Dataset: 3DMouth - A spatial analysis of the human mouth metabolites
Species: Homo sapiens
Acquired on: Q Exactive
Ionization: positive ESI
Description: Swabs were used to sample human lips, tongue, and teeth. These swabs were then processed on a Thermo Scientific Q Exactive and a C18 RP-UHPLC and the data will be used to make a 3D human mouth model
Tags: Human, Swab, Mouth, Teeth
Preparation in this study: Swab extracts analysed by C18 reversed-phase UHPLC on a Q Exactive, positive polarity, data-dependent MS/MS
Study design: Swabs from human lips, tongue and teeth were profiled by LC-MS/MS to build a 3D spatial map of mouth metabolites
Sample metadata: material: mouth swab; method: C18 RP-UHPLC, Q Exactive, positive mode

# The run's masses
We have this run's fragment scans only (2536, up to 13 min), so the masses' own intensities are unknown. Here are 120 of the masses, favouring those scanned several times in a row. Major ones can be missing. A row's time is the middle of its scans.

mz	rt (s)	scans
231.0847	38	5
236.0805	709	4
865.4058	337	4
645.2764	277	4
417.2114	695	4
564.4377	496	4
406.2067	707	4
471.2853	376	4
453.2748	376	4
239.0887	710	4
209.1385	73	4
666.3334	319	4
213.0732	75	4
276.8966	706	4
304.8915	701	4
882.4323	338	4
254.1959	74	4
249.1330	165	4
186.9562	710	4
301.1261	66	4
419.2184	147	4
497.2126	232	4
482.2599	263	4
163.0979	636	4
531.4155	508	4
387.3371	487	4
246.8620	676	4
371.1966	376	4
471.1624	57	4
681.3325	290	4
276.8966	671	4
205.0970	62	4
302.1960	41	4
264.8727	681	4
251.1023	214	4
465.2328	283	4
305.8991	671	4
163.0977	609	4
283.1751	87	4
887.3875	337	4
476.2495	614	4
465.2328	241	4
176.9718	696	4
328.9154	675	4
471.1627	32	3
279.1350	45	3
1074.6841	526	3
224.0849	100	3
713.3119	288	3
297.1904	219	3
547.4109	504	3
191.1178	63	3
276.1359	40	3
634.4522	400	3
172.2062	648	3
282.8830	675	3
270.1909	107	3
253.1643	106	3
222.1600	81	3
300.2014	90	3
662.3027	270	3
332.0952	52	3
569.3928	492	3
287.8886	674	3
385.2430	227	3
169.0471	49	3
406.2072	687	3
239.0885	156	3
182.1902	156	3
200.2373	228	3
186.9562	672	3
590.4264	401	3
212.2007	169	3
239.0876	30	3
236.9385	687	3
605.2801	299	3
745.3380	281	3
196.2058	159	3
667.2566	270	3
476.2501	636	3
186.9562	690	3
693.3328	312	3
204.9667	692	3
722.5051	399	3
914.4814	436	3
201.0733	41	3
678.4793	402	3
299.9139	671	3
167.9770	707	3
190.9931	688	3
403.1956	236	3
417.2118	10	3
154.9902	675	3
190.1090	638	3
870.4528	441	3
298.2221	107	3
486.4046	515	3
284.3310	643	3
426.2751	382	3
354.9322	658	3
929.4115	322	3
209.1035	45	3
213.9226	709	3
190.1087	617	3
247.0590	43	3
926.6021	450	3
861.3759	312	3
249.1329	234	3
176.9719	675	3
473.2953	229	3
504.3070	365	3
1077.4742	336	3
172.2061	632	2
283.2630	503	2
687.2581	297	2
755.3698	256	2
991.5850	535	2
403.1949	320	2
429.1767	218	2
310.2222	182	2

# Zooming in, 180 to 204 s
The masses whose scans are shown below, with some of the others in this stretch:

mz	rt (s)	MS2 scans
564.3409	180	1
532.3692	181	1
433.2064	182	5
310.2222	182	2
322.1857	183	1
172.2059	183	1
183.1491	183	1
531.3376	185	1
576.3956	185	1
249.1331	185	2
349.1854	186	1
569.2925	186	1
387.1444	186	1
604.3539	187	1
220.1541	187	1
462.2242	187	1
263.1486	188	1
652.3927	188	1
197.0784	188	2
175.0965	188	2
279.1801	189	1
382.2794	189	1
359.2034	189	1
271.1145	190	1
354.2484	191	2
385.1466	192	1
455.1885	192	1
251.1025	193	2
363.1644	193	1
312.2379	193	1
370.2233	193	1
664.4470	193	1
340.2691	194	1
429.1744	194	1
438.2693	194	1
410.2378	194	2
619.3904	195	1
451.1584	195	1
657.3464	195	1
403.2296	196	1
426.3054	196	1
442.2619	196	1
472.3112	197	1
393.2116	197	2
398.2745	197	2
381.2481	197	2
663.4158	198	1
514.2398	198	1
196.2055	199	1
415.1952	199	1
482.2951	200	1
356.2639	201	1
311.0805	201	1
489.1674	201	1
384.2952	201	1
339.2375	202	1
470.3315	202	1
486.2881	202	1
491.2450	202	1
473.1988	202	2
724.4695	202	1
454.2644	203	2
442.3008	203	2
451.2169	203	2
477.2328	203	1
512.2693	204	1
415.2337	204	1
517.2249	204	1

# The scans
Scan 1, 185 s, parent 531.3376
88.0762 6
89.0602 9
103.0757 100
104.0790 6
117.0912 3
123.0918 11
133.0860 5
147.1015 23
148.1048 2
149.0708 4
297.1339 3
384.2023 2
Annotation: Likely formula C24H50O12 ([M+H]+, ion C24H51O12+).
Peaks:
  89.0602 C4H9O2+
  103.0757 C5H11O2+
  133.0860 C6H13O3+
  147.1015 C7H15O3+

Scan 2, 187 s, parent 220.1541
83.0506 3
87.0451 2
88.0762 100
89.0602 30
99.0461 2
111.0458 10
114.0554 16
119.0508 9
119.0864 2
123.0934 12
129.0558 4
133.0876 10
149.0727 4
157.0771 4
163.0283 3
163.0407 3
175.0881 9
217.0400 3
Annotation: Likely formula C10H21NO4 ([M+H]+, ion C10H22NO4+).
Peaks:
  88.0762 C4H10NO+
  89.0602 C4H9O2+
  114.0554 C5H8NO2+
  119.0508 C8H7O+
Possible structures for C10H21NO4 [M+H]+ (probability):
  1,4,7,10-tetraoxa-13-azacyclopentadecane, C1COCCOCCOCCOCCN1 (38%)
  not listed (62%)

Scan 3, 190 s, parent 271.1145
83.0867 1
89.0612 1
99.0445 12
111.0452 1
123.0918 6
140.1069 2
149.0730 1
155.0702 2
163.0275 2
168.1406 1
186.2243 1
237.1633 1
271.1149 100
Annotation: Likely formula C11H20O6 ([M+Na]+, ion C11H20NaO6+). This ion alone may not settle the call.
Peaks:
  83.0867 C6H11+
  89.0612 C4H9O2+
  99.0445 C5H7O2+
  111.0452 C6H7O2+
  271.1149 C11H20NaO6+ precursor

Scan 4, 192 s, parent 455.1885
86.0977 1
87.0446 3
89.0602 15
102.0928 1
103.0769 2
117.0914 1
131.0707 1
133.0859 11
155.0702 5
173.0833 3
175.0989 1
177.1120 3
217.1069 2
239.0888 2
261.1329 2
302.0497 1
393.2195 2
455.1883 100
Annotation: Best ion formula, uncertain: C20H32NaO10+.
Peaks:
  87.0446 C4H7O2+
  89.0602 C4H9O2+
  103.0769 C5H11O2+
  117.0914 C6H13O2+
  131.0707 C6H11O3+
  133.0859 C6H13O3+
  177.1120 C8H17O4+
  239.0888 C10H16NaO5+
  455.1883 C20H32NaO10+ precursor
Possible structures for C20H32O10 [M+Na]+ (probability):
  1,4,7,14,17,20-hexaoxacyclohexacosane-8,13,21,26-tetrone, O=C1CCCCC(=O)OCCOCCOC(=O)CCCCC(=O)OCCOCCO1 (14%)
  not listed (86%)

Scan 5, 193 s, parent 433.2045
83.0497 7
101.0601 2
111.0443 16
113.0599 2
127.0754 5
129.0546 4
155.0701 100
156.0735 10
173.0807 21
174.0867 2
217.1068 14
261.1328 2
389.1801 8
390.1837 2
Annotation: Tentatively 1,4,7,14,17,20-hexaoxacyclohexacosane-8,13,21,26-tetrone, O=C1CCCCC(=O)OCCOCCOC(=O)CCCCC(=O)OCCOCCO1 (C20H32O10, [M+H]+).
Peaks:
  83.0497 C5H7O+
  111.0443 C6H7O2+
  127.0754 C7H11O2+
  129.0546 C6H9O3+
  389.1801 C18H29O9+ (loss of C2H4O)
Possible structures for C20H32O10 [M+H]+ (probability):
  1,4,7,14,17,20-hexaoxacyclohexacosane-8,13,21,26-tetrone, O=C1CCCCC(=O)OCCOCCOC(=O)CCCCC(=O)OCCOCCO1 (67%)
  not listed (33%)

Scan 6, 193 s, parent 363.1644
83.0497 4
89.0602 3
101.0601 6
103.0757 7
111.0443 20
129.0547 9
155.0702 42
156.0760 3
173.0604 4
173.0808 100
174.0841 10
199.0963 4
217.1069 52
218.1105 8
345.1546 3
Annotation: Tentatively O=C(O)CCCCC(=O)OCCOCCOC(=O)CCCCC(=O)O (C16H26O9, [M+H]+).
Peaks:
  83.0497 C5H7O+
  101.0601 C5H9O2+
  103.0757 C5H11O2+
  111.0443 C6H7O2+
  129.0547 C6H9O3+
Possible structures for C16H26O9 [M+H]+ (probability):
  O=C(O)CCCCC(=O)OCCOCCOC(=O)CCCCC(=O)O (57%)
  not listed (43%)

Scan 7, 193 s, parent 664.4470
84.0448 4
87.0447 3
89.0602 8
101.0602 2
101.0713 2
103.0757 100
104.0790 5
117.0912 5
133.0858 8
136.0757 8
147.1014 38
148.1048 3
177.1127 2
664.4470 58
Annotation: Likely formula C30H62O14 ([M+NH4]+, ion C30H66NO14+). This scan alone may not settle the call.
Peaks:
  89.0602 C4H9O2+
  103.0757 C5H11O2+
  117.0912 C6H13O2+
  133.0858 C6H13O3+
  147.1014 C7H15O3+
  664.4470 C30H66NO14+ precursor

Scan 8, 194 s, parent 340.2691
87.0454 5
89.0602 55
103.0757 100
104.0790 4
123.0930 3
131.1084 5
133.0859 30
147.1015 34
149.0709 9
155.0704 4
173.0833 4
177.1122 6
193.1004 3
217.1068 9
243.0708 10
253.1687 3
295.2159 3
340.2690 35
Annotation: Likely formula C16H34O6 ([M+NH4]+, ion C16H38NO6+).
Peaks:
  87.0454 C4H7O2+
  89.0602 C4H9O2+
  103.0757 C5H11O2+
  133.0859 C6H13O3+
  147.1015 C7H15O3+
  177.1122 C8H17O4+
  340.2690 C16H38NO6+ precursor
Possible structures for C16H34O6 [M+NH4]+ (probability):
  CCCCCOCCOCCOCCOCCOCCOC (14%)
  CC(C)OCCOCCOCCOCCOCCOC(C)C (5%)
  CCC(C)COCCOCCOCCOCCOCCOC (4%)
  not listed (77%)

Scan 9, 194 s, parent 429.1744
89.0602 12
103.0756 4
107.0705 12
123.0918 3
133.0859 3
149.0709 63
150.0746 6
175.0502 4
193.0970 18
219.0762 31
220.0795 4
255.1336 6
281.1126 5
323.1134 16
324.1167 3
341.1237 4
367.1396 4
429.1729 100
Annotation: Composition C18H30NaO10+; not identified further. This ion alone may not settle the call.

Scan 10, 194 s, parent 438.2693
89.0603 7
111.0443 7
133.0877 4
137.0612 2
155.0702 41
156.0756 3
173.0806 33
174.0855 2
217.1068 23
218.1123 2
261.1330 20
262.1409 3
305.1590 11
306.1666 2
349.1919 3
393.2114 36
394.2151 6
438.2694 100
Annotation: Formula candidates: C20H40NO9+ 0.49; C24H40NO4S+ 0.11. Precursor loses C2H7N to 393.2114. Small ions: 137.0612 C8H9O2+, 89.0603 C4H9O2+. Often a marker: 89.0603 (polyethylene glycol unit); isomers are possible.

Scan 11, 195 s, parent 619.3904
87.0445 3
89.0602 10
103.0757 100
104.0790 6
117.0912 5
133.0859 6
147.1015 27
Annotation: Tentatively COCCOCCOCCOCCOCCOCCOCCOCCOCCOCCOCCOCCOCCOC (C28H58O14, [M+H]+).
Peaks:
  89.0602 C4H9O2+
  103.0757 C5H11O2+
  117.0912 C6H13O2+
  133.0859 C6H13O3+
  147.1015 C7H15O3+
Possible structures for C28H58O14 [M+H]+ (probability):
  COCCOCCOCCOCCOCCOCCOCCOCCOCCOCCOCCOCCOCCOC (60%)
  not listed (40%)

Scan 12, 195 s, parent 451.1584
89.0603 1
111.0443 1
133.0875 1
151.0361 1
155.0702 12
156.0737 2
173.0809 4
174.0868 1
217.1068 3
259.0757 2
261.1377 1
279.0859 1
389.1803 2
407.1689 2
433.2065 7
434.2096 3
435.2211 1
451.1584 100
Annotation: Best ion formula, uncertain: C21H24N4NaO6+. This ion alone may not settle the call.
Peaks:
  111.0443 C6H7O2+
  259.0757 C18H11O2+
  407.1689 C20H24N4NaO4+ (loss of CO2)
  451.1584 C21H24N4NaO6+ precursor

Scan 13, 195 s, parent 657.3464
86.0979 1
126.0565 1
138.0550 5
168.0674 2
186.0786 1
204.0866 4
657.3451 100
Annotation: Comes out with scan 11, and together they fit one molecule, C28H58O14, as [M+H]+ there and [M+K]+ here. Without that clue: Small ions: 126.0565 C6H8NO2+, 86.0979 C5H12N+. Often a marker: 86.0979 (leucine or isoleucine immonium); isomers are possible.

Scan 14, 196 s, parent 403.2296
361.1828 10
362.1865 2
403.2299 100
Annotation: Likely formula C18H36O8 ([M+Na]+, ion C18H36NaO8+). This ion alone may not settle the call.
Peaks:
  361.1828 C15H30NaO8+ (loss of C3H6)
  403.2299 C18H36NaO8+ precursor

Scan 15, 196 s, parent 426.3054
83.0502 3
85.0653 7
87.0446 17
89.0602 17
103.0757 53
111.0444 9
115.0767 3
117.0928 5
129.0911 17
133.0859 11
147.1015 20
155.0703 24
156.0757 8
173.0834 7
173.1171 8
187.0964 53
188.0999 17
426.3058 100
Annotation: Best ion formula, uncertain: C20H44NO8+. This ion alone may not settle the call.
Peaks:
  83.0502 C5H7O+
  85.0653 C5H9O+
  87.0446 C4H7O2+
  89.0602 C4H9O2+
  103.0757 C5H11O2+
  111.0444 C6H7O2+
  115.0767 C6H11O2+
  129.0911 C7H13O2+
  133.0859 C6H13O3+
  147.1015 C7H15O3+
  173.1171 C9H17O3+
  187.0964 C9H15O4+
  426.3058 C20H44NO8+ precursor

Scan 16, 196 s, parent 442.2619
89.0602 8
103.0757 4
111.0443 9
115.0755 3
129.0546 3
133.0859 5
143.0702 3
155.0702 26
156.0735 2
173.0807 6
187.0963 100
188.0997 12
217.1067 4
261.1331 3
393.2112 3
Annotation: Likely formula C19H36O10 ([M+NH4]+, ion C19H40NO10+).
Peaks:
  89.0602 C4H9O2+
  111.0443 C6H7O2+
  133.0859 C6H13O3+
  187.0963 C9H15O4+

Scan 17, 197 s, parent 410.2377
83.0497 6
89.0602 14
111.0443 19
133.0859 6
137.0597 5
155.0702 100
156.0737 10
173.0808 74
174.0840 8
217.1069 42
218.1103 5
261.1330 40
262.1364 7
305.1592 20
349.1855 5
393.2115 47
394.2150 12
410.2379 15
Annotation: Likely formula C18H32O9 ([M+NH4]+, ion C18H36NO9+).
Peaks:
  83.0497 C5H7O+
  89.0602 C4H9O2+
  111.0443 C6H7O2+
  133.0859 C6H13O3+
  137.0597 C8H9O2+
  261.1330 C12H21O6+
  305.1592 C14H25O7+
  349.1855 C16H29O8+ (loss of C2H7NO)
  393.2115 C18H33O9+ (loss of NH3)
  410.2379 C18H36NO9+ precursor
Possible structures for C18H32O9 [M+NH4]+ (probability):
  O=C1CCCCC(=O)OCCOCCOCCOCCOCCOCCO1 (in silico) (12%)
  not listed (88%)

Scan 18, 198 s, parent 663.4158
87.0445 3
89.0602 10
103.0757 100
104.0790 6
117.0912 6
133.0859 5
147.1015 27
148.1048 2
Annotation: Tentatively COCCOCCOCCOCCOCCOCCOCCOCCOCCOCCOCCOCCOCCOCCOC (C30H62O15, [M+H]+).
Peaks:
  89.0602 C4H9O2+
  103.0757 C5H11O2+
  117.0912 C6H13O2+
  133.0859 C6H13O3+
  147.1015 C7H15O3+
Possible structures for C30H62O15 [M+H]+ (probability):
  COCCOCCOCCOCCOCCOCCOCCOCCOCCOCCOCCOCCOCCOCCOC (61%)
  not listed (39%)

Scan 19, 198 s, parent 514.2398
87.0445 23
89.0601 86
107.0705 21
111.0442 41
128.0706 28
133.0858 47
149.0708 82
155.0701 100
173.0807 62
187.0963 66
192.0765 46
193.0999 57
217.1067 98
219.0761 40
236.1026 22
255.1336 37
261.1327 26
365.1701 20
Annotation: Likely formula C23H35N3O10 ([M+H]+, ion C23H36N3O10+).
Peaks:
  87.0445 C4H7O2+
  89.0601 C4H9O2+
  107.0705 C4H11O3+
  111.0442 C6H7O2+
  128.0706 C6H10NO2+
  133.0858 C6H13O3+
  149.0708 C8H9N2O+
  187.0963 C9H15O4+
  192.0765 C9H10N3O2+
  219.0761 C11H11N2O3+
  236.1026 C11H14N3O3+
  255.1336 C12H19N2O4+
  261.1327 C12H21O6+
  365.1701 C18H25N2O6+

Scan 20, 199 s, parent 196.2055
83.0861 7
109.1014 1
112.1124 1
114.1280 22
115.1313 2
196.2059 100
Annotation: [M+H]+ of C13H25N, probably N,N-Dicyclohexylmethylamine, CN(C1CCCCC1)C1CCCCC1.
Peaks:
  83.0861 C6H11+ (piece *C1CCCCC1)
  114.1280 C7H16N+ (piece *N(C)C1CCCCC1)
  196.2059 C13H26N+ precursor
Possible structures for C13H25N [M+H]+ (probability):
  N,N-Dicyclohexylmethylamine, CN(C1CCCCC1)C1CCCCC1 (88%)
  N-hept-6-enylcyclohexanamine, C=CCCCCCNC1CCCCC1 (5%)
  not listed (7%)

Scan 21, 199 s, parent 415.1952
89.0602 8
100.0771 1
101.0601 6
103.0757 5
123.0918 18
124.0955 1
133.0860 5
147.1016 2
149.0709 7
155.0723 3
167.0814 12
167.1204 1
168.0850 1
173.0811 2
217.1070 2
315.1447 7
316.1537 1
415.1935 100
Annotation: Composition C18H32NaO9+; not identified further. This ion alone may not settle the call.

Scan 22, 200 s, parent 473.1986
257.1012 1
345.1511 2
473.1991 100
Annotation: Likely formula C20H34O11 ([M+Na]+, ion C20H34NaO11+). Likely class: Carboxylic acids and derivatives. This ion alone may not settle the call.
Peaks:
  345.1511 C14H26NaO8+
  473.1991 C20H34NaO11+ precursor

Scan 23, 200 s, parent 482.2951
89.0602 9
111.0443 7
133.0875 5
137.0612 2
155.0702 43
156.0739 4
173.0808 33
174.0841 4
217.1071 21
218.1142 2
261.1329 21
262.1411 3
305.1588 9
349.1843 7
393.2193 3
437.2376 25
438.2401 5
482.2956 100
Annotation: Best ion formula, uncertain: C22H44NO10+.
Peaks:
  89.0602 C4H9O2+
  111.0443 C6H7O2+
  133.0875 C6H13O3+
  137.0612 C8H9O2+
  261.1329 C12H21O6+
  305.1588 C14H25O7+
  349.1843 C16H29O8+
  437.2376 C20H37O10+ (loss of C2H7N)
  482.2956 C22H44NO10+ precursor

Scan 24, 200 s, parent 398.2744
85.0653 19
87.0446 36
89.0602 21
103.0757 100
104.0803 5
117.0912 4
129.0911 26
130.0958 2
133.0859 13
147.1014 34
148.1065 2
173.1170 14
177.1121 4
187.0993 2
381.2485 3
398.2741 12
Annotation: Elutes with scan 14, and the two masses fit one molecule, C18H36O8, as [M+Na]+ there and [M+NH4]+ here. Tentatively C=CCOCCOCCOCCOCCOCCOCCOCCOC (C18H36O8, [M+NH4]+). Likely class: Organooxygen compounds.
Peaks:
  85.0653 C5H9O+
  87.0446 C4H7O2+
  89.0602 C4H9O2+
  103.0757 C5H11O2+
  117.0912 C6H13O2+
  129.0911 C7H13O2+
  133.0859 C6H13O3+
  147.1014 C7H15O3+
  173.1170 C9H17O3+
  398.2741 C18H40NO8+ precursor
Possible structures for C18H36O8 [M+NH4]+ (probability):
  C=CCOCCOCCOCCOCCOCCOCCOCCOC (69%)
  not listed (31%)

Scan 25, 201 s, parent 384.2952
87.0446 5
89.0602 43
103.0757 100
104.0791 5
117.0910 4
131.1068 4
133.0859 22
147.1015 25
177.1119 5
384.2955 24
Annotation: Likely formula C18H38O7 ([M+NH4]+, ion C18H42NO7+). Likely class: Organooxygen compounds.
Peaks:
  87.0446 C4H7O2+
  89.0602 C4H9O2+
  103.0757 C5H11O2+
  131.1068 C7H15O2+
  133.0859 C6H13O3+
  147.1015 C7H15O3+
  177.1119 C8H17O4+
  384.2955 C18H42NO7+ precursor
Possible structures for C18H38O7 [M+NH4]+ (probability):
  CCCCCOCCOCCOCCOCCOCCOCCOC (18%)
  CCC(C)COCCOCCOCCOCCOCCOCCOC (14%)
  CC(C)OCCOCCOCCOCCOCCOCCOC(C)C (6%)
  COCCOCCOCCOCCOCCOCCOCCC(C)C (5%)
  not listed (57%)

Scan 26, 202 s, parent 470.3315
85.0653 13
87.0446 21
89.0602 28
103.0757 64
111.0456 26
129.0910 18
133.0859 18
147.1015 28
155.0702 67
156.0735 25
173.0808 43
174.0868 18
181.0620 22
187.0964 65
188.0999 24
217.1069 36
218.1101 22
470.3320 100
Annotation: Small ions: 111.0456 C6H7O2+, 89.0602 C4H9O2+, 87.0446 C4H7O2+. Often a marker: 89.0602 (polyethylene glycol unit); isomers are possible.

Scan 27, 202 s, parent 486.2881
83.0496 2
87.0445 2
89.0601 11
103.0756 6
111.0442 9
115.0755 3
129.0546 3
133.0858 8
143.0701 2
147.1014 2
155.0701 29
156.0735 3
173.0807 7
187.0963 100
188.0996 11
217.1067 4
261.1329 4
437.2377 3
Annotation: Likely formula C21H40O11 ([M+NH4]+, ion C21H44NO11+).
Peaks:
  89.0601 C4H9O2+
  103.0756 C5H11O2+
  111.0442 C6H7O2+
  133.0858 C6H13O3+
  187.0963 C9H15O4+
Possible structures for C21H40O11 [M+NH4]+ (probability):
  COC(=O)CCCCC(=O)OCCOCCOCCOCCOCCOCCOCCO (in silico) (10%)
  not listed (90%)

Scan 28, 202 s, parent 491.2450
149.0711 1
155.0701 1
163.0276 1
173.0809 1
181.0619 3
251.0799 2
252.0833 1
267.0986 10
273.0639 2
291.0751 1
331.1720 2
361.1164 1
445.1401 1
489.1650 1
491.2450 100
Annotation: Comes out with scan 27, and the two masses fit one molecule, C21H40O11, as [M+NH4]+ there and [M+Na]+ here. That would make the ion C21H40NaO11+.
Peaks:
  331.1720 C14H28NaO7+
  491.2450 C21H40NaO11+ precursor

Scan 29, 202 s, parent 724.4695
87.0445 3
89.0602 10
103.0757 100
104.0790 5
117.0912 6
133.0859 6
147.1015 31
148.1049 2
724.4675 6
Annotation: Tentatively COCCOCCOCCOCCOCCOCCOCCOCCOCCOCCOCCOCCOCCOCCOCCOC (C32H66O16, [M+NH4]+).
Peaks:
  89.0602 C4H9O2+
  103.0757 C5H11O2+
  117.0912 C6H13O2+
  133.0859 C6H13O3+
  147.1015 C7H15O3+
  724.4675 C32H70NO16+ precursor
Possible structures for C32H66O16 [M+NH4]+ (probability):
  COCCOCCOCCOCCOCCOCCOCCOCCOCCOCCOCCOCCOCCOCCOCCOC (67%)
  not listed (33%)

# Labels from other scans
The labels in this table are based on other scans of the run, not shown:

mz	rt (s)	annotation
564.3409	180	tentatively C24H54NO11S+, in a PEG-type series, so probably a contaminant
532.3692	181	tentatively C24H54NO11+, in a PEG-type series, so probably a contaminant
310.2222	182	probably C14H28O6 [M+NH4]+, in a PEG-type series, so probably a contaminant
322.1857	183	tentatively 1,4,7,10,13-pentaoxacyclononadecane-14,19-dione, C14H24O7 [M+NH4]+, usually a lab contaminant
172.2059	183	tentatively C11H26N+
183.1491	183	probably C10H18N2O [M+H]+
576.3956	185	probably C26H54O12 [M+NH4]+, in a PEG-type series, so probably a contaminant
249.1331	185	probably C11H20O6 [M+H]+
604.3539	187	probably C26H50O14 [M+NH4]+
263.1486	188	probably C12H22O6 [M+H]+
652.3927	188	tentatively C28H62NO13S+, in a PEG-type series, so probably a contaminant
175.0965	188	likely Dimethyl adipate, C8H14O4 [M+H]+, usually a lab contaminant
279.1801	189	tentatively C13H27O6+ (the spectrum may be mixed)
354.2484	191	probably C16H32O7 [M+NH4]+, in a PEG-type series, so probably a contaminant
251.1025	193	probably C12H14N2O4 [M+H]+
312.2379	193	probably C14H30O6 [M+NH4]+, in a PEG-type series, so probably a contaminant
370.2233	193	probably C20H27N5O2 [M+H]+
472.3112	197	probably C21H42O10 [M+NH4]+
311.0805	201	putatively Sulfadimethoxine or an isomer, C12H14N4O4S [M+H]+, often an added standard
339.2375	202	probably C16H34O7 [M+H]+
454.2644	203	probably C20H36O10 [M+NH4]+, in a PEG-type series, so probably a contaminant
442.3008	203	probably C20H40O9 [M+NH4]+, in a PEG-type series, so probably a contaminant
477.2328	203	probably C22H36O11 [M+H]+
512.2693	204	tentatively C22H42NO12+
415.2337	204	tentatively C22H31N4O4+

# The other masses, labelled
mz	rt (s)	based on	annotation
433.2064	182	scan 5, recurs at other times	tentatively 1,4,7,14,17,20-hexaoxacyclohexacosane-8,13,21,26-tetrone, C20H32O10 [M+H]+, usually a lab contaminant (perhaps background, or a peak's tail)
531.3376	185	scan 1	probably C24H50O12 [M+H]+
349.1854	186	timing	probably [2M+H]+ of the molecule that gives 175.0965 (likely Dimethyl adipate), usually a lab contaminant
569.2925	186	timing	probably [M+K]+ of the molecule that gives 531.3376 (C24H50O12)
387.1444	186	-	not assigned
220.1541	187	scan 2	probably C10H21NO4 [M+H]+
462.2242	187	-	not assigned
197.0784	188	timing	probably [M+Na]+ of the molecule that gives 175.0965 (likely Dimethyl adipate), usually a lab contaminant
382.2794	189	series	probably a PEG-type polymer or detergent, in a series 44.026 Da apart in neutral mass
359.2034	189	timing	probably [M+Na]+ of the molecule that gives 354.2484 (C16H32O7), in a PEG-type series, so probably a contaminant
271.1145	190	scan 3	probably C11H20O6 [M+Na]+
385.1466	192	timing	probably [M+Na]+ of the molecule that gives 363.1644 (tentatively O=C(O)CCCCC(=O)OCCOCCOC(=O)CCCCC(=O)O), usually a lab contaminant
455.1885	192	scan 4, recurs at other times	tentatively C20H32NaO10+ (perhaps background, or a peak's tail)
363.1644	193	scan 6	tentatively O=C(O)CCCCC(=O)OCCOCCOC(=O)CCCCC(=O)O, C16H26O9 [M+H]+, usually a lab contaminant
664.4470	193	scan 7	probably C30H62O14 [M+NH4]+, in a PEG-type series, so probably a contaminant
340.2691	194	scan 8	probably C16H34O6 [M+NH4]+
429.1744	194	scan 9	probably C18H30NaO10+
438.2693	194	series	probably a PEG-type polymer or detergent, in a series 44.026 Da apart in neutral mass
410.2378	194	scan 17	probably C18H32O9 [M+NH4]+, in a PEG-type series, so probably a contaminant
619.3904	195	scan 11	tentatively COCCOCCOCCOCCOCCOCCOCCOCCOCCOCCOCCOCCOCCOC, C28H58O14 [M+H]+, usually a lab contaminant
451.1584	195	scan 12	tentatively C21H24N4NaO6+
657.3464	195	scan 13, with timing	probably [M+K]+ of the molecule that gives 619.3904 (tentatively COCCOCCOCCOCCOCCOCCOCCOCCOCCOCCOCCOCCOCCOC), usually a lab contaminant
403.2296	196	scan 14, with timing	probably [M+Na]+ of the molecule that gives 398.2745 (tentatively C=CCOCCOCCOCCOCCOCCOCCOCCOC), usually a lab contaminant
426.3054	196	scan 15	tentatively C20H44NO8+, in a PEG-type series, so probably a contaminant
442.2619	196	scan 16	probably C19H36O10 [M+NH4]+, in a PEG-type series, so probably a contaminant
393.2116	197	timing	probably [M+H]+ of the molecule that gives 410.2378 (C18H32O9), in a PEG-type series, so probably a contaminant
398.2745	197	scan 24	tentatively C=CCOCCOCCOCCOCCOCCOCCOCCOC, C18H36O8 [M+NH4]+, usually a lab contaminant
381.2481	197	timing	probably [M+H]+ of the molecule that gives 398.2745 (tentatively C=CCOCCOCCOCCOCCOCCOCCOCCOC), usually a lab contaminant
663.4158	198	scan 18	tentatively COCCOCCOCCOCCOCCOCCOCCOCCOCCOCCOCCOCCOCCOCCOC, C30H62O15 [M+H]+, usually a lab contaminant
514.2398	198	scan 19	probably C23H35N3O10 [M+H]+
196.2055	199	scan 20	likely N,N-Dicyclohexylmethylamine, C13H25N [M+H]+, usually a lab contaminant
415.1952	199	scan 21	probably C18H32NaO9+
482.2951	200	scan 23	tentatively C22H44NO10+, in a PEG-type series, so probably a contaminant
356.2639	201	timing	probably [M+NH4]+ of the molecule that gives 339.2375 (C16H34O7)
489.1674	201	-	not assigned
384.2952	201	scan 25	probably C18H38O7 [M+NH4]+
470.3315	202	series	probably a PEG-type polymer or detergent, in a series 44.026 Da apart in neutral mass
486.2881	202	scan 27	probably C21H40O11 [M+NH4]+, in a PEG-type series, so probably a contaminant
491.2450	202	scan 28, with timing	probably [M+Na]+ of the molecule that gives 486.2881 (C21H40O11), in a PEG-type series, so probably a contaminant
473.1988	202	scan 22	probably C20H34O11 [M+Na]+
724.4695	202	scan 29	tentatively COCCOCCOCCOCCOCCOCCOCCOCCOCCOCCOCCOCCOCCOCCOCCOC, C32H66O16 [M+NH4]+, usually a lab contaminant
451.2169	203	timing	probably [M+H]+ of the molecule that gives 473.1988 (C20H34O11)
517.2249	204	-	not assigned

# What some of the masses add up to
- At 185 s, 2 masses probably come from one molecule, C24H50O12: 531.3376 [M+H]+ and 569.2925 [M+K]+.
- At 188 s, 3 masses probably come from one molecule, likely Dimethyl adipate (C8H14O4), usually a lab contaminant: 175.0965 [M+H]+, 197.0784 [M+Na]+ and 349.1854 [2M+H]+.
- At 191 s, 2 masses probably come from one molecule, C16H32O7, in a PEG-type series, so probably a contaminant: 354.2484 [M+NH4]+ and 359.2034 [M+Na]+.
- At 193 s, 2 masses probably come from one molecule, tentatively O=C(O)CCCCC(=O)OCCOCCOC(=O)CCCCC(=O)O (C16H26O9), usually a lab contaminant: 363.1644 [M+H]+ and 385.1466 [M+Na]+.
- At 194 s, 2 masses probably come from one molecule, C18H32O9, in a PEG-type series, so probably a contaminant: 410.2378 [M+NH4]+ and 393.2116 [M+H]+.
- At 195 s, 2 masses probably come from one molecule, tentatively COCCOCCOCCOCCOCCOCCOCCOCCOCCOCCOCCOCCOCCOC (C28H58O14), usually a lab contaminant: 619.3904 [M+H]+ and 657.3464 [M+K]+.
- At 197 s, 3 masses probably come from one molecule, tentatively C=CCOCCOCCOCCOCCOCCOCCOCCOC (C18H36O8), usually a lab contaminant: 398.2745 [M+NH4]+, 381.2481 [M+H]+ and 403.2296 [M+Na]+.
- At 202 s, 2 masses probably come from one molecule, C16H34O7: 339.2375 [M+H]+ and 356.2639 [M+NH4]+.
- At 202 s, 2 masses probably come from one molecule, C21H40O11, in a PEG-type series, so probably a contaminant: 486.2881 [M+NH4]+ and 491.2450 [M+Na]+.
- At 202 s, 2 masses probably come from one molecule, C20H34O11: 473.1988 [M+Na]+ and 451.2169 [M+H]+.